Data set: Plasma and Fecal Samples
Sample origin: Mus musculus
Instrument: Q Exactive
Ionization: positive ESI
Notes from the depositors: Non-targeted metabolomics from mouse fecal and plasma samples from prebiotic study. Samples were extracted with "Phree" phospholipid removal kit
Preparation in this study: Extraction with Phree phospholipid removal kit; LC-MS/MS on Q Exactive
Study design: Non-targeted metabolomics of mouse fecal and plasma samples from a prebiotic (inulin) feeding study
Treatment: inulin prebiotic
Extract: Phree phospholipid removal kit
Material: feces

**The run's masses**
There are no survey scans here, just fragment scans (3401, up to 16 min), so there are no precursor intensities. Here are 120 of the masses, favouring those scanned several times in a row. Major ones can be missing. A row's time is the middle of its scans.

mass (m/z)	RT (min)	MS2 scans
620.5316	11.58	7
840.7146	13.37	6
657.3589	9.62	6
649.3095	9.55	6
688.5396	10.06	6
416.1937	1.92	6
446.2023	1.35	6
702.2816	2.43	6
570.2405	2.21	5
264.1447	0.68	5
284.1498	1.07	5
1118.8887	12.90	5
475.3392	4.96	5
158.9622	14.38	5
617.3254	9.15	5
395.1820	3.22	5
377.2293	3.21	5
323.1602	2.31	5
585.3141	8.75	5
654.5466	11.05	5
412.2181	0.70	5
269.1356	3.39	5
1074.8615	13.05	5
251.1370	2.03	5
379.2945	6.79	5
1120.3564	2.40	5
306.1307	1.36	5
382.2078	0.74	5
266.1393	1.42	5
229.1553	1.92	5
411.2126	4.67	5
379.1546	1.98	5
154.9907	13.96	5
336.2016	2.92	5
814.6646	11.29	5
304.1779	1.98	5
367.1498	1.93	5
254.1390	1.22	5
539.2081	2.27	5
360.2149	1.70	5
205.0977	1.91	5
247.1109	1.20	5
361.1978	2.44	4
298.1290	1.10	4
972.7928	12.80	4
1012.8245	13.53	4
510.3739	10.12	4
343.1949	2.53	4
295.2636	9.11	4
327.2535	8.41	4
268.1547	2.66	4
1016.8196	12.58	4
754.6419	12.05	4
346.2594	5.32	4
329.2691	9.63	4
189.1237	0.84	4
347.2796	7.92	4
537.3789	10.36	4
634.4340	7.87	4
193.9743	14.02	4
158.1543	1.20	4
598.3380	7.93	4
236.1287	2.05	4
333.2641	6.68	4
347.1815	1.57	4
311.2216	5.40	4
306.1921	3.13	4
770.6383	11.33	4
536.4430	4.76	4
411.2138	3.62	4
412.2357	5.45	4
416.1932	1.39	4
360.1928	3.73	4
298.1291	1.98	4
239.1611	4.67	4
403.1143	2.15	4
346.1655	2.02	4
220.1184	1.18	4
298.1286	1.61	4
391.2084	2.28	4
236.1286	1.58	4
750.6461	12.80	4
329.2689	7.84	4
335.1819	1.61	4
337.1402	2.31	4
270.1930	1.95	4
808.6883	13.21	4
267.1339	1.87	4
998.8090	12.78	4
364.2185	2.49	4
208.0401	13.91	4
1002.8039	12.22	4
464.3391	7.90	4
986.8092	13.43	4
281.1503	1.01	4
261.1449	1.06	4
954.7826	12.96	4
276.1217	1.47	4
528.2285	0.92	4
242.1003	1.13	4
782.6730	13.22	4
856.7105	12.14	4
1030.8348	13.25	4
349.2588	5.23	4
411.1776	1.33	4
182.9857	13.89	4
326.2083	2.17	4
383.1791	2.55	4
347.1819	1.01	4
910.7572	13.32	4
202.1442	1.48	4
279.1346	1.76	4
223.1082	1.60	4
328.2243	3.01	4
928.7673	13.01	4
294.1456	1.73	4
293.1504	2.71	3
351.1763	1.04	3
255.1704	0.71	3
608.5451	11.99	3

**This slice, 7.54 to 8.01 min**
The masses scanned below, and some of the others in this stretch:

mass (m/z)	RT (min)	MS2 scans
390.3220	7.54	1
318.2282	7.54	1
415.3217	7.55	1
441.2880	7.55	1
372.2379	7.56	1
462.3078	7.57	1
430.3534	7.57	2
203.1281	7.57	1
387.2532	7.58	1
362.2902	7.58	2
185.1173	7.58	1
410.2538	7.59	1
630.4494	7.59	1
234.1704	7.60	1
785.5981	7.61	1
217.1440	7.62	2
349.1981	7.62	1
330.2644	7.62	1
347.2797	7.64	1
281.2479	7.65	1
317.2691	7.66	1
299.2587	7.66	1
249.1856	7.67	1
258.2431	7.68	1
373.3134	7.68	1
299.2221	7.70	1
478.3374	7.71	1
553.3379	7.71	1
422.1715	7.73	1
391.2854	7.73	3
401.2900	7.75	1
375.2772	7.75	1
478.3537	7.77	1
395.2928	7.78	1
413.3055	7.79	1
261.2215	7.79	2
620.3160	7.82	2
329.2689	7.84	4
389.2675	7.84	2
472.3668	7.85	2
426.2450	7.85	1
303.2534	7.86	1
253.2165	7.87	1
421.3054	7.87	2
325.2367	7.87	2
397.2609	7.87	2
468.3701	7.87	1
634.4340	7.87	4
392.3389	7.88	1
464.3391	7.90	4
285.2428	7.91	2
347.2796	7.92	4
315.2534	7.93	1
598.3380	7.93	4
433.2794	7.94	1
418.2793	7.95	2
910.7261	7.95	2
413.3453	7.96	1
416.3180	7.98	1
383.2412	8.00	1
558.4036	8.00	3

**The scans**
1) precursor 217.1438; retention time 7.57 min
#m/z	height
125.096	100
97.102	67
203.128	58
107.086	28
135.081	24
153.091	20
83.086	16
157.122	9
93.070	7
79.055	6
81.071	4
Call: Likely Dimethyl azelate, COC(=O)CCCCCCCC(=O)OC (C11H20O4, [M+H]+). Likely class: Fatty Acyls.
Structure candidates for C11H20O4 [M+H]+, most likely first: 0.71 Dimethyl azelate, COC(=O)CCCCCCCC(=O)OC; 0.04 10-Methoxy-10-oxodecanoic acid, COC(=O)CCCCCCCCC(=O)O; 0.25 not listed
Peak formulas, by exact mass: 203.128 C10H19O4+; 157.122 C9H17O2+ (*CCCCCCCC(=O)OC); 153.091 C9H13O2+; 135.081 C9H11O+; 125.096 C8H13O+; 107.086 C8H11+; 97.102 C7H13+; 93.070 C7H9+; 83.086 C6H11+; 81.071 C6H9+; 79.055 C6H7+

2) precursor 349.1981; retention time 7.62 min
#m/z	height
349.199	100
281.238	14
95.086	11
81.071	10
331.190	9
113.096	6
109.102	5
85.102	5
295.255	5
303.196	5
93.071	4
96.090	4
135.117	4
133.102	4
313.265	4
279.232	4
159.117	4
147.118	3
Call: Best ion formula, uncertain: C18H30NaO5+. This scan alone may not settle the call.
Peak formulas, by exact mass: 349.199 C18H30NaO5+ (precursor); 331.190 C18H28NaO4+; 159.117 C12H15+; 147.118 C11H15+; 135.117 C10H15+; 133.102 C10H13+; 113.096 C7H13O+; 109.102 C8H13+; 95.086 C7H11+; 93.071 C7H9+; 85.102 C6H13+; 81.071 C6H9+

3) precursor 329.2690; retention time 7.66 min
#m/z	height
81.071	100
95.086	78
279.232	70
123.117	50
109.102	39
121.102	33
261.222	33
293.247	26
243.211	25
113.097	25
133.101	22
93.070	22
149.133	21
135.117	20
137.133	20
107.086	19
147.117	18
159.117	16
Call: A weak lead: FA 18:1;O2 methyl ester, C19H36O4, [M+H]+.
Peak formulas, by exact mass: 293.247 C19H33O2+; 279.232 C18H31O2+; 261.222 C18H29O+; 243.211 C18H27+; 159.117 C12H15+; 149.133 C11H17+; 147.117 C11H15+; 137.133 C10H17+; 135.117 C10H15+; 133.101 C10H13+; 123.117 C9H15+; 121.102 C9H13+; 113.097 C7H13O+; 109.102 C8H13+; 107.086 C8H11+; 95.086 C7H11+; 93.070 C7H9+; 81.071 C6H9+

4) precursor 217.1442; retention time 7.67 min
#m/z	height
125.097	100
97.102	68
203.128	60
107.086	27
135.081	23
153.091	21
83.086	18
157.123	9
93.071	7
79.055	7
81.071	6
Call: Likely Dimethyl azelate, COC(=O)CCCCCCCC(=O)OC (C11H20O4, [M+H]+).
Structure candidates for C11H20O4 [M+H]+, most likely first: 0.71 Dimethyl azelate, COC(=O)CCCCCCCC(=O)OC; 0.04 10-Methoxy-10-oxodecanoic acid, COC(=O)CCCCCCCCC(=O)O; 0.25 not listed
Peak formulas, by exact mass: 203.128 C10H19O4+; 157.123 C9H17O2+ (*CCCCCCCC(=O)OC); 153.091 C9H13O2+; 135.081 C9H11O+; 125.097 C8H13O+; 107.086 C8H11+; 97.102 C7H13+; 93.071 C7H9+; 83.086 C6H11+; 81.071 C6H9+; 79.055 C6H7+

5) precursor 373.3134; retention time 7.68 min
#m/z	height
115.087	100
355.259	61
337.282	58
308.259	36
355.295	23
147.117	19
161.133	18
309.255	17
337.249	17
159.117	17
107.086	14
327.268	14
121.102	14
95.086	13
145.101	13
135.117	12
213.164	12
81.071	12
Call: Best ion formula, uncertain: C25H41O2+. Some main peaks are unassigned, so the spectrum may be mixed.

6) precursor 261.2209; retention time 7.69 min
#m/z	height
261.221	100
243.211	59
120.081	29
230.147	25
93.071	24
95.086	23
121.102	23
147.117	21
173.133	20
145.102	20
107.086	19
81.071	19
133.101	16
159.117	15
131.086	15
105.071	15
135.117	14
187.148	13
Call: Mass differences fit H2O to 243.211. Low-mass fragments fit 173.133 C13H17+, 159.117 C12H15+, 147.117 C11H15+, 145.102 C11H13+, 135.117 C10H15+, 133.101 C10H13+, 131.086 C10H11+, 121.102 C9H13+, 107.086 C8H11+, 105.071 C8H9+, 95.086 C7H11+, 93.071 C7H9+, 81.071 C6H9+.

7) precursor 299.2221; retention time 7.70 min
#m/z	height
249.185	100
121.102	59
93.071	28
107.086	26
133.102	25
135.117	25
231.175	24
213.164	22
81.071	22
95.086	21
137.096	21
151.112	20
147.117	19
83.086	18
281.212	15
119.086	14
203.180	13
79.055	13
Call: A weak lead: FA 16:2;O2 methyl ester, C17H30O4, [M+H]+.
Peak formulas, by exact mass: 281.212 C17H29O3+; 249.185 C16H25O2+; 231.175 C16H23O+; 213.164 C16H21+; 203.180 C15H23+; 151.112 C10H15O+; 147.117 C11H15+; 137.096 C9H13O+; 135.117 C10H15+; 133.102 C10H13+; 121.102 C9H13+; 119.086 C9H11+; 107.086 C8H11+; 95.086 C7H11+; 93.071 C7H9+; 83.086 C6H11+; 81.071 C6H9+; 79.055 C6H7+

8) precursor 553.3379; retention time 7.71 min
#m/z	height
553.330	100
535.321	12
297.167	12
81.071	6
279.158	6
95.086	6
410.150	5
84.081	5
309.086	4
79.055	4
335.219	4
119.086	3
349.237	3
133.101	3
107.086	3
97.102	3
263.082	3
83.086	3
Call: Low-mass fragments fit 133.101 C10H13+, 119.086 C9H11+, 107.086 C8H11+, 97.102 C7H13+, 95.086 C7H11+, 84.081 C5H10N+, 83.086 C6H11+, 81.071 C6H9+, 79.055 C6H7+. Often a marker: 84.081 (lysine or pipecolate immonium); isomers are possible.

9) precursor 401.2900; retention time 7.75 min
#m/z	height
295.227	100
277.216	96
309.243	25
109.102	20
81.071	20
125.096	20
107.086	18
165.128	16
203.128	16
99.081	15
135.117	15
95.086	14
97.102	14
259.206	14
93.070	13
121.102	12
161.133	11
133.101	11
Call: Candidate ion formulas, none certain: C22H41O6+, score 0.61. If right, neutral C22H40O6, [M+H]+. If C22H41O6+: assigned ions: 309.243 C19H33O3+, 295.227 C18H31O3+, 203.128 C10H19O4+, 165.128 C11H17O+, 161.133 C12H17+, 135.117 C10H15+, 133.101 C10H13+, 125.096 C8H13O+, 121.102 C9H13+, 109.102 C8H13+, 107.086 C8H11+, 99.081 C6H11O+, 97.102 C7H13+, 95.086 C7H11+, 93.070 C7H9+, 81.071 C6H9+. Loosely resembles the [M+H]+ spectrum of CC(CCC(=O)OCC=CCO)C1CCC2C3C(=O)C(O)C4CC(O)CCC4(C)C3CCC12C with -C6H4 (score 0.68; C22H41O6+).

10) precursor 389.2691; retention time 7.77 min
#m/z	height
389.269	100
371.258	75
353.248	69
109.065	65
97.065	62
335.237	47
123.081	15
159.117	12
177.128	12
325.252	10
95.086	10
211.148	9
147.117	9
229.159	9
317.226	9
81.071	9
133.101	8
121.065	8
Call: Tentatively 12beta-Hydroxy-3-oxochol-4-en-24-oic Acid, CC(CCC(=O)O)C1CCC2C3CCC4=CC(=O)CCC4(C)C3CC(O)C12C or a related isomer (C24H36O4, [M+H]+). Likely class: Steroids and steroid derivatives.
Structure candidates for C24H36O4 [M+H]+, most likely first: 0.34 12beta-Hydroxy-3-oxochol-4-en-24-oic Acid, CC(CCC(=O)O)C1CCC2C3CCC4=CC(=O)CCC4(C)C3CC(O)C12C; 0.05 6beta-Hydroxy-3-oxochol-4-en-24-oic Acid, CC(CCC(=O)O)C1CCC2C3CC(O)C4=CC(=O)CCC4(C)C3CCC12C; 0.61 not listed
Peak formulas, by exact mass: 389.269 C24H37O4+ (precursor); 371.258 C24H35O3+; 353.248 C24H33O2+; 335.237 C24H31O+; 325.252 C23H33O+; 317.226 C24H29+; 229.159 C16H21O+; 211.148 C16H19+; 177.128 C12H17O+; 159.117 C12H15+; 147.117 C11H15+; 133.101 C10H13+; 123.081 C8H11O+; 121.065 C8H9O+; 109.065 C7H9O+; 97.065 C6H9O+; 95.086 C7H11+; 81.071 C6H9+

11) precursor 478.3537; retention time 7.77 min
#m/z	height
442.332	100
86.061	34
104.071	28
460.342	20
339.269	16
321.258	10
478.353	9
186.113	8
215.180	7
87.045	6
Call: Ion C28H48NO5+, likely [M+H]+ of C28H47NO5; structure open.
Structure candidates for C28H47NO5 [M+H]+, most likely first: 0.12 CC(CCC(=O)NCCCC(=O)O)C1CCC2C3CCC4CC(O)CCC4(C)C3CC(O)C12C (in silico); 0.88 not listed
Peak formulas, by exact mass: 478.353 C28H48NO5+ (precursor); 460.342 C28H46NO4+; 442.332 C28H44NO3+; 215.180 C16H23+; 186.113 C9H16NO3+; 104.071 C4H10NO2+; 87.045 C4H7O2+; 86.061 C4H8NO+

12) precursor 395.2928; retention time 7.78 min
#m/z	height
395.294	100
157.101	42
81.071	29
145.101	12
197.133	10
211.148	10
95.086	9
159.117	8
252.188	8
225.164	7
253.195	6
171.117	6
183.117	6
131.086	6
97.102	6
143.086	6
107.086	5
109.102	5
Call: Best ion formula, uncertain: C27H39O2+. This scan alone may not settle the call.
Peak formulas, by exact mass: 395.294 C27H39O2+ (precursor); 253.195 C19H25+; 252.188 C19H24+•; 225.164 C17H21+; 211.148 C16H19+; 197.133 C15H17+; 183.117 C14H15+; 171.117 C13H15+; 159.117 C12H15+; 157.101 C12H13+; 145.101 C11H13+; 143.086 C11H11+; 131.086 C10H11+; 109.102 C8H13+; 107.086 C8H11+; 97.102 C7H13+; 95.086 C7H11+; 81.071 C6H9+

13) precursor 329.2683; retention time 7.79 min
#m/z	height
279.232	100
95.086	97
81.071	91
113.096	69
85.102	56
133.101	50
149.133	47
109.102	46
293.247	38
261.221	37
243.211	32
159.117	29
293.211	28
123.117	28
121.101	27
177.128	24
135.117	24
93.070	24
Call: A weak lead: FA 18:1;O2 methyl ester, C19H36O4, [M+H]+.
Peak formulas, by exact mass: 293.247 C19H33O2+; 279.232 C18H31O2+; 261.221 C18H29O+; 243.211 C18H27+; 177.128 C12H17O+; 159.117 C12H15+; 149.133 C11H17+; 135.117 C10H15+; 133.101 C10H13+; 123.117 C9H15+; 121.101 C9H13+; 113.096 C7H13O+; 109.102 C8H13+; 95.086 C7H11+; 93.070 C7H9+; 85.102 C6H13+; 81.071 C6H9+

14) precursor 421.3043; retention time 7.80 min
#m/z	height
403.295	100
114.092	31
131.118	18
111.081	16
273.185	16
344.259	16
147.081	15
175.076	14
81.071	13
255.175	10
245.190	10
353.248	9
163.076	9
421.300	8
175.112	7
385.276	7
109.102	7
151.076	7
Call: Ion C24H41N2O4+, likely [M+H]+ of C24H40N2O4; structure open.
Peak formulas, by exact mass: 403.295 C24H39N2O3+; 344.259 C22H34NO2+; 273.185 C18H25O2+; 245.190 C17H25O+; 175.112 C12H15O+; 175.076 C11H11O2+; 163.076 C10H11O2+; 151.076 C9H11O2+; 147.081 C10H11O+; 131.118 C6H15N2O+; 114.092 C6H12NO+; 111.081 C7H11O+; 109.102 C8H13+; 81.071 C6H9+

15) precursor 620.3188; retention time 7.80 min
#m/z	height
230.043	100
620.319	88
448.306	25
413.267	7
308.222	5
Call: Candidate ion formulas, none certain: C29H51NO11P+, score 0.20.

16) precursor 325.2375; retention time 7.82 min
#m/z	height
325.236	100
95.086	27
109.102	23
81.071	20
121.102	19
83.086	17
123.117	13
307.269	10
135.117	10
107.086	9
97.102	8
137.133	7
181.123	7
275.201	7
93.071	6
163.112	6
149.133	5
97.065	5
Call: Best ion formula, uncertain: C17H34NaO4+.
Peak formulas, by exact mass: 325.236 C17H34NaO4+ (precursor); 163.112 C11H15O+; 149.133 C11H17+; 137.133 C10H17+; 135.117 C10H15+; 123.117 C9H15+; 121.102 C9H13+; 109.102 C8H13+; 107.086 C8H11+; 97.102 C7H13+; 97.065 C6H9O+; 95.086 C7H11+; 93.071 C7H9+; 83.086 C6H11+; 81.071 C6H9+

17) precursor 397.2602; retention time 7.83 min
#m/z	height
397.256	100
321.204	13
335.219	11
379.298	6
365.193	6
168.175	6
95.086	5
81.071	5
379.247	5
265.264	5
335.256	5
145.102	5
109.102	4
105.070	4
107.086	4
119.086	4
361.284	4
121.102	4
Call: Mass differences fit HCl to 361.284. Low-mass fragments fit 168.175 C11H22N+, 145.102 C11H13+, 121.102 C9H13+, 119.086 C9H11+, 109.102 C8H13+, 107.086 C8H11+, 105.070 C8H9+, 95.086 C7H11+, 81.071 C6H9+.

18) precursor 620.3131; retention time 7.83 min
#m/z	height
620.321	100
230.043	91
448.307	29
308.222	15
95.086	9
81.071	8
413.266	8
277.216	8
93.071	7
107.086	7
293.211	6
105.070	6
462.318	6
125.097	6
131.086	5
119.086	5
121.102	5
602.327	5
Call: Low-mass fragments fit 131.086 C10H11+, 125.097 C8H13O+, 121.102 C9H13+, 119.086 C9H11+, 107.086 C8H11+, 105.070 C8H9+, 95.086 C7H11+, 93.071 C7H9+, 81.071 C6H9+.

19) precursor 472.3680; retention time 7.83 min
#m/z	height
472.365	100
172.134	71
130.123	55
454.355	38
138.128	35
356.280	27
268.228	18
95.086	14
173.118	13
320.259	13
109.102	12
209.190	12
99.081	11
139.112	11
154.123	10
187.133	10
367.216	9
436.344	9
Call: Low-mass fragments fit 173.118 C9H17O3+, 139.112 C9H15O+, 138.128 C9H16N+, 130.123 C7H16NO+, 109.102 C8H13+, 99.081 C6H11O+, 95.086 C7H11+.

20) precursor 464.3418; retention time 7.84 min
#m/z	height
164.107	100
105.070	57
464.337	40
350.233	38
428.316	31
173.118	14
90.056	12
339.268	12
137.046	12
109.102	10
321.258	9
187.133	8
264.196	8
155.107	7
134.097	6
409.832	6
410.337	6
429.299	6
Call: Low-mass fragments fit 173.118 C9H17O3+, 137.046 C5H5N4O+, 134.097 C9H12N+, 109.102 C8H13+, 105.070 C8H9+, 90.056 C3H8NO2+.

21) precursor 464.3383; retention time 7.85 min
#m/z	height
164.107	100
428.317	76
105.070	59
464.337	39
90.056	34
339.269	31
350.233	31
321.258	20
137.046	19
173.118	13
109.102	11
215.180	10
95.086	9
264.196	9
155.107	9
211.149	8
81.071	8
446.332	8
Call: Likely Ala-DCA, CC(NC(=O)CCC(C)C1CCC2C3CCC4CC(O)CCC4(C)C3CC(O)C12C)C(=O)O or a close isomer (C27H45NO5, [M+H]+). Likely class: Steroids and steroid derivatives. This scan alone may not settle the call.
Peak formulas, by exact mass: 464.337 C27H46NO5+ (precursor); 428.317 C27H42NO3+; 350.233 C20H32NO4+; 339.269 C24H35O+; 321.258 C24H33+; 264.196 C16H26NO2+; 215.180 C16H23+; 211.149 C16H19+; 173.118 C9H17O3+; 164.107 C10H14NO+; 155.107 C9H15O2+; 109.102 C8H13+; 105.070 C8H9+; 95.086 C7H11+; 90.056 C3H8NO2+; 81.071 C6H9+

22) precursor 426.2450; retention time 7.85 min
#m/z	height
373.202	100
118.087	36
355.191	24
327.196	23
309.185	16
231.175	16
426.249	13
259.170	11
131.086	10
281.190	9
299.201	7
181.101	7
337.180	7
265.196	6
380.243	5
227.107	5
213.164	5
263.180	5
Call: Low-mass fragments fit 131.086 C10H11+, 118.087 C5H12NO2+.

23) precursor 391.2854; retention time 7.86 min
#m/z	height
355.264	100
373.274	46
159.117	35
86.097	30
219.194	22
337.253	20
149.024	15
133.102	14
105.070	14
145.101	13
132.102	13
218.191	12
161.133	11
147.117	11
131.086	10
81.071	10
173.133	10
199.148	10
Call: Mass differences fit H2O to 373.274, 2 H2O to 355.264, 3 H2O to 337.253. Low-mass fragments fit 173.133 C13H17+, 161.133 C12H17+, 159.117 C12H15+, 147.117 C11H15+, 145.101 C11H13+, 133.102 C10H13+, 132.102 C6H14NO2+, 131.086 C10H11+, 105.070 C8H9+, 86.097 C5H12N+, 81.071 C6H9+. Often a marker: 86.097 (leucine or isoleucine immonium); isomers are possible.

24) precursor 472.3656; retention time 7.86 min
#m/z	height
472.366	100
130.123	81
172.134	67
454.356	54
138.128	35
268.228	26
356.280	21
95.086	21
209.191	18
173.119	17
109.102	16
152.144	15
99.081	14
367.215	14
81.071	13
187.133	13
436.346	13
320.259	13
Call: Mass differences fit H2O to 454.356, 2 H2O to 436.346. Candidate ion formulas, none certain: C26H50NO6+, score 0.79. If right, neutral C26H49NO6, [M+H]+. If C26H50NO6+: fragment formulas: 454.356 C26H48NO5+, 356.280 C20H38NO4+, 268.228 C16H30NO2+, 209.191 C14H25O+, 187.133 C10H19O3+, 173.119 C9H17O3+, 172.134 C9H18NO2+, 152.144 C10H18N+, 138.128 C9H16N+, 130.123 C7H16NO+, 109.102 C8H13+, 99.081 C6H11O+, 95.086 C7H11+, 81.071 C6H9+.

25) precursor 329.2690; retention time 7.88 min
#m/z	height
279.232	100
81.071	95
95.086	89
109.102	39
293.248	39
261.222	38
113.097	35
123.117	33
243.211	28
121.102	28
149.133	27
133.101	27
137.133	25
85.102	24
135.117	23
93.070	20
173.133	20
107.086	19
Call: A weak lead: FA 18:1;O2 methyl ester, C19H36O4, [M+H]+.
Peak formulas, by exact mass: 293.248 C19H33O2+; 279.232 C18H31O2+; 261.222 C18H29O+; 243.211 C18H27+; 173.133 C13H17+; 149.133 C11H17+; 137.133 C10H17+; 135.117 C10H15+; 133.101 C10H13+; 123.117 C9H15+; 121.102 C9H13+; 113.097 C7H13O+; 109.102 C8H13+; 107.086 C8H11+; 95.086 C7H11+; 93.070 C7H9+; 85.102 C6H13+; 81.071 C6H9+

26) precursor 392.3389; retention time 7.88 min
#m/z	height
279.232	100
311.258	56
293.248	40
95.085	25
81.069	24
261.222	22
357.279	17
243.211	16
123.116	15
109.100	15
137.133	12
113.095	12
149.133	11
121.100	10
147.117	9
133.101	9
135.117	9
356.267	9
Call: Best ion formula, uncertain: C21H46NO5+. This scan alone may not settle the call.
Peak formulas, by exact mass: 311.258 C19H35O3+; 293.248 C19H33O2+; 279.232 C18H31O2+; 261.222 C18H29O+; 149.133 C11H17+; 147.117 C11H15+; 137.133 C10H17+; 135.117 C10H15+; 133.101 C10H13+; 81.069 C6H9+

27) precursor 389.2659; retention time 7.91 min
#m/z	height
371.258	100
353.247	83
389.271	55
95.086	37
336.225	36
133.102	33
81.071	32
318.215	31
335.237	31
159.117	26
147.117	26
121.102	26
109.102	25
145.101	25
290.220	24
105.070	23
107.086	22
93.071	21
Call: Low-mass fragments fit 159.117 C12H15+, 147.117 C11H15+, 145.101 C11H13+, 133.102 C10H13+, 121.102 C9H13+, 109.102 C8H13+, 107.086 C8H11+, 105.070 C8H9+, 95.086 C7H11+, 93.071 C7H9+, 81.071 C6H9+. Candidate ion formulas, none certain: C22H38NaO4+, score 0.16.

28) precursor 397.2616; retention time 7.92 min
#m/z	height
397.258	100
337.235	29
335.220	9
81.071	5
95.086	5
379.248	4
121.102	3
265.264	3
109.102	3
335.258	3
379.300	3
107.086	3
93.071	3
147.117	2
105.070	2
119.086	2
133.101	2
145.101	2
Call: Low-mass fragments fit 147.117 C11H15+, 145.101 C11H13+, 133.101 C10H13+, 121.102 C9H13+, 119.086 C9H11+, 109.102 C8H13+, 107.086 C8H11+, 105.070 C8H9+, 95.086 C7H11+, 93.071 C7H9+, 81.071 C6H9+.

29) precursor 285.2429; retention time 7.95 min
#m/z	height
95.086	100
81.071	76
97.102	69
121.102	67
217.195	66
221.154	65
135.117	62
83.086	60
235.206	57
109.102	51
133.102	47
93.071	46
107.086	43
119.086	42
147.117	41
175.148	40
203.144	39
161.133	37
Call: The ion is C17H33O3+. Likely class: Fatty Acyls.
Peak formulas, by exact mass: 235.206 C16H27O+; 217.195 C16H25+; 147.117 C11H15+; 135.117 C10H15+; 133.102 C10H13+; 121.102 C9H13+; 119.086 C9H11+; 109.102 C8H13+; 107.086 C8H11+; 97.102 C7H13+; 95.086 C7H11+; 93.071 C7H9+; 83.086 C6H11+; 81.071 C6H9+

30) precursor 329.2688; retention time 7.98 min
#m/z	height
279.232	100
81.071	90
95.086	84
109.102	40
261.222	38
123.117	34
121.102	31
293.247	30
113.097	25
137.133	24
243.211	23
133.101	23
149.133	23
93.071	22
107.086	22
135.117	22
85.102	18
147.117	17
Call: A weak lead: FA 18:1;O2 methyl ester, C19H36O4, [M+H]+.
Peak formulas, by exact mass: 293.247 C19H33O2+; 279.232 C18H31O2+; 261.222 C18H29O+; 243.211 C18H27+; 149.133 C11H17+; 147.117 C11H15+; 137.133 C10H17+; 135.117 C10H15+; 133.101 C10H13+; 123.117 C9H15+; 121.102 C9H13+; 113.097 C7H13O+; 109.102 C8H13+; 107.086 C8H11+; 95.086 C7H11+; 93.071 C7H9+; 85.102 C6H13+; 81.071 C6H9+

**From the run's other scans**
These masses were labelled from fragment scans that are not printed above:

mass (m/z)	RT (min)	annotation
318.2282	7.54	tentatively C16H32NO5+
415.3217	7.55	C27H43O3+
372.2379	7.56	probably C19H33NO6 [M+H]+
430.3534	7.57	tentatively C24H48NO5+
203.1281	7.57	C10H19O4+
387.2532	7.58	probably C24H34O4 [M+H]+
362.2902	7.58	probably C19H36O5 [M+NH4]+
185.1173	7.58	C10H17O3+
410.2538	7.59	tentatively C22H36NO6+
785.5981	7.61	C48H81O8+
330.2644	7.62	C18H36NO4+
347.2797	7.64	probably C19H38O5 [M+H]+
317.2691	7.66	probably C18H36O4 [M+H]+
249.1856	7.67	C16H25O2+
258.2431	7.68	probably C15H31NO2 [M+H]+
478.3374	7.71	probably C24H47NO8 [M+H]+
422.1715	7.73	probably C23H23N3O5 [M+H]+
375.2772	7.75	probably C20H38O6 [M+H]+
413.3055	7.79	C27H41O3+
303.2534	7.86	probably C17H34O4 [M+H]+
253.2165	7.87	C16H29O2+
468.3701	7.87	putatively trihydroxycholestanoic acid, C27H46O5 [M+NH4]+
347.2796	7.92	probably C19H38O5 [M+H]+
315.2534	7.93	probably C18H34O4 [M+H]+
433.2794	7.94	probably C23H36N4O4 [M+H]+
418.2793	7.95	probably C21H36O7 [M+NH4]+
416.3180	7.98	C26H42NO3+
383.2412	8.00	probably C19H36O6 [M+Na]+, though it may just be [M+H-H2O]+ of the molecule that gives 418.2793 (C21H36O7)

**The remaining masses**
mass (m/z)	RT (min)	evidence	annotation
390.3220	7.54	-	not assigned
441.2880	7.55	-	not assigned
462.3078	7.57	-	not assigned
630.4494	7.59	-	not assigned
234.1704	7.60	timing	probably [M+NH4]+ of the molecule that gives 217.1440 (likely Dimethyl azelate)
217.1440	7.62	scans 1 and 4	likely Dimethyl azelate, C11H20O4 [M+H]+
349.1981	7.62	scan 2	tentatively C18H30NaO5+
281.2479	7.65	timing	probably [M+H-2H2O]+ of the molecule that gives 317.2691 (C18H36O4)
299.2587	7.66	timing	probably [M+H-H2O]+ of the molecule that gives 317.2691 (C18H36O4)
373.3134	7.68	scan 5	tentatively C25H41O2+ (the spectrum may be mixed)
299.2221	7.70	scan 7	tentatively FA 16:2;O2 methyl ester, C17H30O4 [M+H]+
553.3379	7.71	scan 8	not assigned
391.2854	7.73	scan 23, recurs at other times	not assigned (perhaps background, or a peak's tail)
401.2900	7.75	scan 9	not assigned
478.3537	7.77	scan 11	probably C28H47NO5 [M+H]+
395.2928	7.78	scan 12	tentatively C27H39O2+
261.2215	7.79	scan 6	not assigned
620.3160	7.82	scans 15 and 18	not assigned
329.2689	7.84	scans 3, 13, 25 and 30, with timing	tentatively FA 18:1;O2 methyl ester, C19H36O4 [M+H]+, though it may just be [M+H-H2O]+ of the molecule that gives 347.2796 (C19H38O5)
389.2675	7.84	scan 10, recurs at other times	tentatively 12beta-Hydroxy-3-oxochol-4-en-24-oic Acid or an isomer, C24H36O4 [M+H]+ (perhaps background, or a peak's tail)
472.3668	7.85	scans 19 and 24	not assigned
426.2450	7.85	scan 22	not assigned
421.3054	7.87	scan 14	probably C24H40N2O4 [M+H]+
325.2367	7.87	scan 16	tentatively C17H34NaO4+
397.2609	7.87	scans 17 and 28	not assigned
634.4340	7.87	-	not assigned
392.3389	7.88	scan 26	tentatively C21H46NO5+
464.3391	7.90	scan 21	likely Ala-DCA or an isomer, C27H45NO5 [M+H]+
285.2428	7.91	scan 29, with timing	probably [M+H-H2O]+ of the molecule that gives 303.2534 (C17H34O4)
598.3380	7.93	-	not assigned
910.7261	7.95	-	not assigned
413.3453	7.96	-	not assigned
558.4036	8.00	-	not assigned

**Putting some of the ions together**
- At 7.62 min, 2 masses probably come from one molecule, likely Dimethyl azelate (C11H20O4): 217.1440 [M+H]+ and 234.1704 [M+NH4]+.
- At 7.66 min, 3 masses probably come from one molecule, C18H36O4: 317.2691 [M+H]+, 299.2587 [M+H-H2O]+ and 281.2479 [M+H-2H2O]+.
- At 7.86 min, 2 masses probably come from one molecule, C17H34O4: 303.2534 [M+H]+ and 285.2428 [M+H-H2O]+.